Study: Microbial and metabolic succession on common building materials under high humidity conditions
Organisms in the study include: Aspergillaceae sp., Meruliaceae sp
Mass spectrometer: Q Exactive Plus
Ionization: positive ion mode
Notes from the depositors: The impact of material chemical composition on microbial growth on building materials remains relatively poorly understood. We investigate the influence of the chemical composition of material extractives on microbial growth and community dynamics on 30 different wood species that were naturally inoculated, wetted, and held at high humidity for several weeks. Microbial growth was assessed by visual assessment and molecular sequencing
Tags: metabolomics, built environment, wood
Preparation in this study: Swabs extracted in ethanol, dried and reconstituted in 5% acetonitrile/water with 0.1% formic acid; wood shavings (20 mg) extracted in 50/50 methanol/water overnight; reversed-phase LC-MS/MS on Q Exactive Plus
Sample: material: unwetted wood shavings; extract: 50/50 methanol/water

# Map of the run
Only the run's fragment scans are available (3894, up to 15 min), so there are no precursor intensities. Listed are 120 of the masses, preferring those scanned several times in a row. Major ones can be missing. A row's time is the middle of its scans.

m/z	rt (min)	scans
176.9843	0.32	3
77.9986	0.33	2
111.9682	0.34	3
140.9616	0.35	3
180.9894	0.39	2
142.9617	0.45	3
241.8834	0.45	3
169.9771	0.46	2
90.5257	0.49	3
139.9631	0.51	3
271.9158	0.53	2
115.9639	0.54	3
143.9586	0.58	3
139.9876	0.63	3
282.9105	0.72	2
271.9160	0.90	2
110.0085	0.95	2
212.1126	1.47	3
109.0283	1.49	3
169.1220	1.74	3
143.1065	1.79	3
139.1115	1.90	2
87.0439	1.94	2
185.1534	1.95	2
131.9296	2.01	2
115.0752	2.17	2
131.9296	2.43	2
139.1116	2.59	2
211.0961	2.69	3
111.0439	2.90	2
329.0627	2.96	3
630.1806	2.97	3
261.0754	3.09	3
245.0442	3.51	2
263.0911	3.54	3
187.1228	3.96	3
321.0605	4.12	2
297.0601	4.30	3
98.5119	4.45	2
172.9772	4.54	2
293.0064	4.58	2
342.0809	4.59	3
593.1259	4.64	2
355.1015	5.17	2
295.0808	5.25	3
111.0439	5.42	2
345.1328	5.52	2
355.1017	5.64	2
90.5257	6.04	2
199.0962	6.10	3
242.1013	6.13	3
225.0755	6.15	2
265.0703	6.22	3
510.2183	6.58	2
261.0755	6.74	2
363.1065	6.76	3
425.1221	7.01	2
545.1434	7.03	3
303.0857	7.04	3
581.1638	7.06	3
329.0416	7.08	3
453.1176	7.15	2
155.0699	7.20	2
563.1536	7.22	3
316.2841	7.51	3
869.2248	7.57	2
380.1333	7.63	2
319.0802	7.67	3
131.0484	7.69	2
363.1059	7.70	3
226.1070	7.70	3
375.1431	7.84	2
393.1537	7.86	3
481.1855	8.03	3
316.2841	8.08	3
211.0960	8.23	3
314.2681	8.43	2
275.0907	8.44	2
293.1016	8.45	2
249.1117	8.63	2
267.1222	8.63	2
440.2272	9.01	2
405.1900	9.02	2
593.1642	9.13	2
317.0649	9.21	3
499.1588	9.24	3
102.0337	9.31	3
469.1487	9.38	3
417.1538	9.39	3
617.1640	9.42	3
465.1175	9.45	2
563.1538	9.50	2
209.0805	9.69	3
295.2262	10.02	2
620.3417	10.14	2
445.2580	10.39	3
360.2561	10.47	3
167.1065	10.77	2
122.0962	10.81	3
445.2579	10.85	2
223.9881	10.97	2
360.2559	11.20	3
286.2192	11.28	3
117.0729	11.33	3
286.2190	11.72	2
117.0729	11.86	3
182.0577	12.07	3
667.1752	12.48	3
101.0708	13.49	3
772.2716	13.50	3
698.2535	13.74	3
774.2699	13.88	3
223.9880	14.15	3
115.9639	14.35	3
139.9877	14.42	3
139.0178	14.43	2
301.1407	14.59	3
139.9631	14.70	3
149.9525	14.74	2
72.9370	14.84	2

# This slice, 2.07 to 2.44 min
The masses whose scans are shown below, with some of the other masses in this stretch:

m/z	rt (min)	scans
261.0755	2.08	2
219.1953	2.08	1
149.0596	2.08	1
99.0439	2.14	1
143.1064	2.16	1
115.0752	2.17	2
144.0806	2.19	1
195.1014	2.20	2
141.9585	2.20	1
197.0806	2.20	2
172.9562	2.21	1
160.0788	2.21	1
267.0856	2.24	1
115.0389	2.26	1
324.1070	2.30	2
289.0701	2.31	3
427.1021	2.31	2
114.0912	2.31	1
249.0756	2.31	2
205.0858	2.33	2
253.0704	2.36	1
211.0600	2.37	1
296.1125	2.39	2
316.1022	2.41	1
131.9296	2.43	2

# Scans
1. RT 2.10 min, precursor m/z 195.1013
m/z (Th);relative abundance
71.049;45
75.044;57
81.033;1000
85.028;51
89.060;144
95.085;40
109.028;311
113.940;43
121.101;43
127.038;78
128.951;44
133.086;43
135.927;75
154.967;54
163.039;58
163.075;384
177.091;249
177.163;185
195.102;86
Ion formula C11H15O3+; adduct and structure open. Confidence 0.99.
Peak assignments:
  195.102 = C11H15O3+ precursor
  177.091 = C11H13O2+ (H2O lost)
  163.075 = C10H11O2+ (CH4O lost)
  127.038 = C6H7O3+ (C5H8 lost)
  121.101 = C9H13+ (C2H2O3 lost)
  109.028 = C6H5O2+ (C5H10O lost)
  95.085 = C7H11+
  85.028 = C4H5O2+
  81.033 = C5H5O+
  75.044 = C3H7O2+
  71.049 = C4H7O+

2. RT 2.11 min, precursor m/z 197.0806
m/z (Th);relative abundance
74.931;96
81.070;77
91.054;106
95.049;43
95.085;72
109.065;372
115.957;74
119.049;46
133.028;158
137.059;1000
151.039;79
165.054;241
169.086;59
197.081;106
Ion formula C10H13O4+; adduct and structure open. Confidence 1.00.
Peak assignments:
  197.081 = C10H13O4+ precursor
  169.086 = C9H13O3+ (CO lost)
  165.054 = C9H9O3+ (CH4O lost)
  151.039 = C8H7O3+ (C2H6O lost)
  137.059 = C8H9O2+ (C2H4O2 lost)
  133.028 = C8H5O2+
  119.049 = C8H7O+ (C2H6O3 lost)
  109.065 = C7H9O+ (C3H4O3 lost)
  95.085 = C7H11+
  95.049 = C6H7O+
  91.054 = C7H7+
  81.070 = C6H9+

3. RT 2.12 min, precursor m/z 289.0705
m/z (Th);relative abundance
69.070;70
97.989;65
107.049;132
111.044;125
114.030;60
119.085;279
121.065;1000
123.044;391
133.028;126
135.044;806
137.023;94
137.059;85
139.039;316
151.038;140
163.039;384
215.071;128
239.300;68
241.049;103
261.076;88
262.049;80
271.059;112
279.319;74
Likely formula C15H12O6 ([M+H]+, ion C15H13O6+). Confidence 0.92.
Ranked candidates for C15H12O6 [M+H]+:
  O=C1c2cc(O)c(O)cc2OCC1c1ccc(O)c(O)c1 (in silico) (0.06)
  O=C1c2ccc(O)cc2OCC1c1cc(O)c(O)c(O)c1 (0.05)
  O=C1c2cc(O)cc(O)c2OCC1c1ccc(O)c(O)c1 (0.03)
  none of these (0.86)
Peak assignments:
  271.059 = C15H11O5+ (H2O lost)
  261.076 = C14H13O5+ (CO lost)
  241.049 = C14H9O4+ (CH4O2 lost)
  215.071 = C13H11O3+ (C2H2O3 lost)
  163.039 = C9H7O3+
  151.038 = C8H7O3+
  139.039 = C7H7O3+
  137.059 = C8H9O2+
  137.023 = C7H5O3+
  135.044 = C8H7O2+
  133.028 = C8H5O2+
  123.044 = C7H7O2+
  121.065 = C8H9O+
  111.044 = C6H7O2+
  107.049 = C7H7O+

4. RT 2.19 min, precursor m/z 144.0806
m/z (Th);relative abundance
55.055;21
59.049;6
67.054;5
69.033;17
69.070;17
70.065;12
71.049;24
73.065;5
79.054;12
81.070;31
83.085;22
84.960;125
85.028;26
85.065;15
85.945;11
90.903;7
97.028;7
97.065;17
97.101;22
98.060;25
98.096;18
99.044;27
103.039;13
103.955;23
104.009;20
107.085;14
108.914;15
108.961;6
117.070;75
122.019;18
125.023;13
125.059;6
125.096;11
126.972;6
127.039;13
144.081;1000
Tentative composition C10H10N+.

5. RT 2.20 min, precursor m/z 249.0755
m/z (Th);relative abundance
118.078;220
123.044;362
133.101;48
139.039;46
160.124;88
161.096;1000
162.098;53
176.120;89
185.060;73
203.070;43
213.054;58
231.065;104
Likely formula C13H12O5 ([M+H]+, ion C13H13O5+). Confidence 0.74.
Peak assignments:
  231.065 = C13H11O4+ (H2O lost)
  213.054 = C13H9O3+ (2 H2O lost)
  203.070 = C12H11O3+ (CH2O2 lost)
  185.060 = C12H9O2+ (CH2O2 + H2O lost)
  161.096 = C11H13O+ (C2O4 lost)
  139.039 = C7H7O3+
  133.101 = C10H13+
  123.044 = C7H7O2+
  118.078 = C9H10+•

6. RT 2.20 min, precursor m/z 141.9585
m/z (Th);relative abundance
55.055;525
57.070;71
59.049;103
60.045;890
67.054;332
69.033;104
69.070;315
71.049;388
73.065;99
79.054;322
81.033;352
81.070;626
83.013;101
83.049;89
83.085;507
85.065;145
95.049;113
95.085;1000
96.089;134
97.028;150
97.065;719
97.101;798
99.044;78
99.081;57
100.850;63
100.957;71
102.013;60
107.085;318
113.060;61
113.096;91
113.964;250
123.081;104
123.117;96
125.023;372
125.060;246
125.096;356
Probably not a sample metabolite as such: iron adduct ion, FeC3H4NO2+. This scan alone may not settle the call. Confidence 0.95.

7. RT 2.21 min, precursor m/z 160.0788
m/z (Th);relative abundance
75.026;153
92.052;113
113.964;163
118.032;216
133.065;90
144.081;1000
Precursor loses C3H6 to 118.032.

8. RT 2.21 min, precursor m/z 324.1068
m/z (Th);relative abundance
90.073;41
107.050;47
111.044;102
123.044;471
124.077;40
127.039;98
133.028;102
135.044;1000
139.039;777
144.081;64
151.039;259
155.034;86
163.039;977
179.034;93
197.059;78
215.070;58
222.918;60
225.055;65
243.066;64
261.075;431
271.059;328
Likely formula C15H14O7 ([M+NH4]+, ion C15H18NO7+). Confidence 0.99.
Peak assignments:
  271.059 = C15H11O5+ (2 H2O + NH3 lost)
  261.075 = C14H13O5+ (CH5NO2 lost)
  243.066 = C14H11O4+
  225.055 = C14H9O3+
  215.070 = C13H11O3+
  197.059 = C13H9O2+
  179.034 = C9H7O4+
  163.039 = C9H7O3+
  155.034 = C7H7O4+
  151.039 = C8H7O3+
  139.039 = C7H7O3+
  135.044 = C8H7O2+
  133.028 = C8H5O2+
  127.039 = C6H7O3+
  123.044 = C7H7O2+
  111.044 = C6H7O2+

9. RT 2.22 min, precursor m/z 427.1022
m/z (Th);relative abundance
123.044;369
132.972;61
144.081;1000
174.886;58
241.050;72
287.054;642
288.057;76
Ion formula C22H19O9+; adduct and structure open. This scan alone may not settle the call. Confidence 0.93.
Peak assignments:
  287.054 = C15H11O6+
  241.050 = C14H9O4+
  123.044 = C7H7O2+

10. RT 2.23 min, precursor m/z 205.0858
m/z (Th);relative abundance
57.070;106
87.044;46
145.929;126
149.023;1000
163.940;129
Likely Monobutyl phthalate, CCCCOC(=O)c1ccccc1C(=O)O or a close isomer (C12H14O4, [M+H-H2O]+). Confidence 0.81.
Ranked candidates for C12H14O4 [M+H-H2O]+:
  Monobutyl phthalate, CCCCOC(=O)c1ccccc1C(=O)O (0.32)
  none of these (0.68)
Peak assignments:
  149.023 = C8H5O3+ (C4H8 lost)
  87.044 = C4H7O2+
  57.070 = C4H9+

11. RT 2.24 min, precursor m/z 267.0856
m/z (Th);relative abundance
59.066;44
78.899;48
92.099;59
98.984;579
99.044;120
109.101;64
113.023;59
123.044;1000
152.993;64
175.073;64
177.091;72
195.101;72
Tentative composition C13H15O6+. Confidence 0.64.
Ranked candidates for C13H14O6 [M+H]+:
  O=C(O)CCC1COc2cc(CC(=O)O)ccc2O1 (0.12)
  none of these (0.88)
Peak assignments:
  195.101 = C11H15O3+ (C2O3 lost)
  177.091 = C11H13O2+ (C2H2O4 lost)
  123.044 = C7H7O2+
  113.023 = C5H5O3+
  99.044 = C5H7O2+

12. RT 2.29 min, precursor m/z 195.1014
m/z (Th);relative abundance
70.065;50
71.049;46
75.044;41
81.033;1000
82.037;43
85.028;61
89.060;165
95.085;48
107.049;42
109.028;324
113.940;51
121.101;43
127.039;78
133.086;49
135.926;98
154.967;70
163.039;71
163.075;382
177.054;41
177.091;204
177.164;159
Ion formula C11H15O3+; adduct and structure open. Confidence 0.99.
Peak assignments:
  177.091 = C11H13O2+ (H2O lost)
  163.075 = C10H11O2+ (CH4O lost)
  127.039 = C6H7O3+ (C5H8 lost)
  121.101 = C9H13+ (C2H2O3 lost)
  109.028 = C6H5O2+ (C5H10O lost)
  107.049 = C7H7O+ (C4H8O2 lost)
  95.085 = C7H11+
  85.028 = C4H5O2+
  81.033 = C5H5O+
  75.044 = C3H7O2+
  71.049 = C4H7O+

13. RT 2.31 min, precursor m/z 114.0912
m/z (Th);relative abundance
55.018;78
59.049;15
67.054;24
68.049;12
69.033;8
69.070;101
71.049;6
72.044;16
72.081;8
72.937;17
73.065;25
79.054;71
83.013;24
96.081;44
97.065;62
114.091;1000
Ion formula C6H12NO+; adduct and structure open. Confidence 1.00.
Peak assignments:
  114.091 = C6H12NO+ precursor
  97.065 = C6H9O+ (NH3 lost)
  96.081 = C6H10N+ (H2O lost)
  79.054 = C6H7+ (H2O + NH3 lost)
  73.065 = C4H9O+ (C2H3N lost)
  72.081 = C4H10N+ (C2H2O lost)
  72.044 = C3H6NO+ (C3H6 lost)
  71.049 = C4H7O+ (C2H5N lost)
  69.070 = C5H9+ (CH3NO lost)
  69.033 = C4H5O+ (C2H7N lost)
  68.049 = C4H6N+ (C2H6O lost)
  67.054 = C5H7+ (CH5NO lost)
  59.049 = C3H7O+ (C3H5N lost)
  55.018 = C3H3O+ (C3H9N lost)

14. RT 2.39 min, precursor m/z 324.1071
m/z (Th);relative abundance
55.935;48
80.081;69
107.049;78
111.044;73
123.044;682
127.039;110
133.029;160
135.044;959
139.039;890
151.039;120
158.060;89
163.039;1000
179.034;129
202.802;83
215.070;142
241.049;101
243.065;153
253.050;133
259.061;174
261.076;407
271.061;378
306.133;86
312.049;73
Likely formula C15H14O7 ([M+NH4]+, ion C15H18NO7+). Confidence 0.97.
Peak assignments:
  271.061 = C15H11O5+ (2 H2O + NH3 lost)
  261.076 = C14H13O5+ (CH5NO2 lost)
  259.061 = C14H11O5+
  253.050 = C15H9O4+
  243.065 = C14H11O4+
  241.049 = C14H9O4+
  215.070 = C13H11O3+
  179.034 = C9H7O4+
  163.039 = C9H7O3+
  158.060 = C10H8NO+
  151.039 = C8H7O3+
  139.039 = C7H7O3+
  135.044 = C8H7O2+
  133.029 = C8H5O2+
  127.039 = C6H7O3+
  123.044 = C7H7O2+
  111.044 = C6H7O2+
  107.049 = C7H7O+

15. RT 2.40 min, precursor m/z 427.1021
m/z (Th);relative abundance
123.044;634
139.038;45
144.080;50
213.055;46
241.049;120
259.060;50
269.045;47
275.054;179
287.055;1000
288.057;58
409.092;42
Likely formula C22H18O9 ([M+H]+, ion C22H19O9+). Confidence 0.72.
Peak assignments:
  409.092 = C22H17O8+ (H2O lost)
  287.055 = C15H11O6+
  275.054 = C14H11O6+
  259.060 = C14H11O5+
  241.049 = C14H9O4+
  213.055 = C13H9O3+
  139.038 = C7H7O3+
  123.044 = C7H7O2+

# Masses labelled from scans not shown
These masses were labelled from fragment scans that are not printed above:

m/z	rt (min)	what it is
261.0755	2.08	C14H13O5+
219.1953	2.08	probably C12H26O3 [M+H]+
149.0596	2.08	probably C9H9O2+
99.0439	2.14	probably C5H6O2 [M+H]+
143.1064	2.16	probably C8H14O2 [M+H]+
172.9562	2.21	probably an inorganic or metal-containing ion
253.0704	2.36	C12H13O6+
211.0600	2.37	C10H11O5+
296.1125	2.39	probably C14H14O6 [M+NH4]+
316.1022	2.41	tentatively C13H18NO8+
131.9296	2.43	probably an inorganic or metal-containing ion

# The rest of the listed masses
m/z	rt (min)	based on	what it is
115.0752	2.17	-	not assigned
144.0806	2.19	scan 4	tentatively C10H10N+
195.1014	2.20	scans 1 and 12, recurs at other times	C11H15O3+ (perhaps background, or a peak's tail)
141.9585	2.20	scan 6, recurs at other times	probably an iron adduct ion (perhaps background, or a peak's tail)
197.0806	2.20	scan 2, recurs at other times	C10H13O4+ (perhaps background, or a peak's tail)
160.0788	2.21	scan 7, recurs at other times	not assigned (perhaps background, or a peak's tail)
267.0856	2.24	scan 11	tentatively C13H15O6+
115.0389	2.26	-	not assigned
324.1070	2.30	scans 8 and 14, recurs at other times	probably C15H14O7 [M+NH4]+ (perhaps background, or a peak's tail)
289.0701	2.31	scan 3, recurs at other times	probably C15H12O6 [M+H]+ (perhaps background, or a peak's tail)
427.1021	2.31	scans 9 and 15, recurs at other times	probably C22H18O9 [M+H]+ (perhaps background, or a peak's tail)
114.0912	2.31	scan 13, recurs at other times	C6H12NO+ (perhaps background, or a peak's tail)
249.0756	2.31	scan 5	probably C13H12O5 [M+H]+
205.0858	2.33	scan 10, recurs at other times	likely Monobutyl phthalate or an isomer, C12H14O4 [M+H-H2O]+, usually a lab contaminant (perhaps background, or a peak's tail)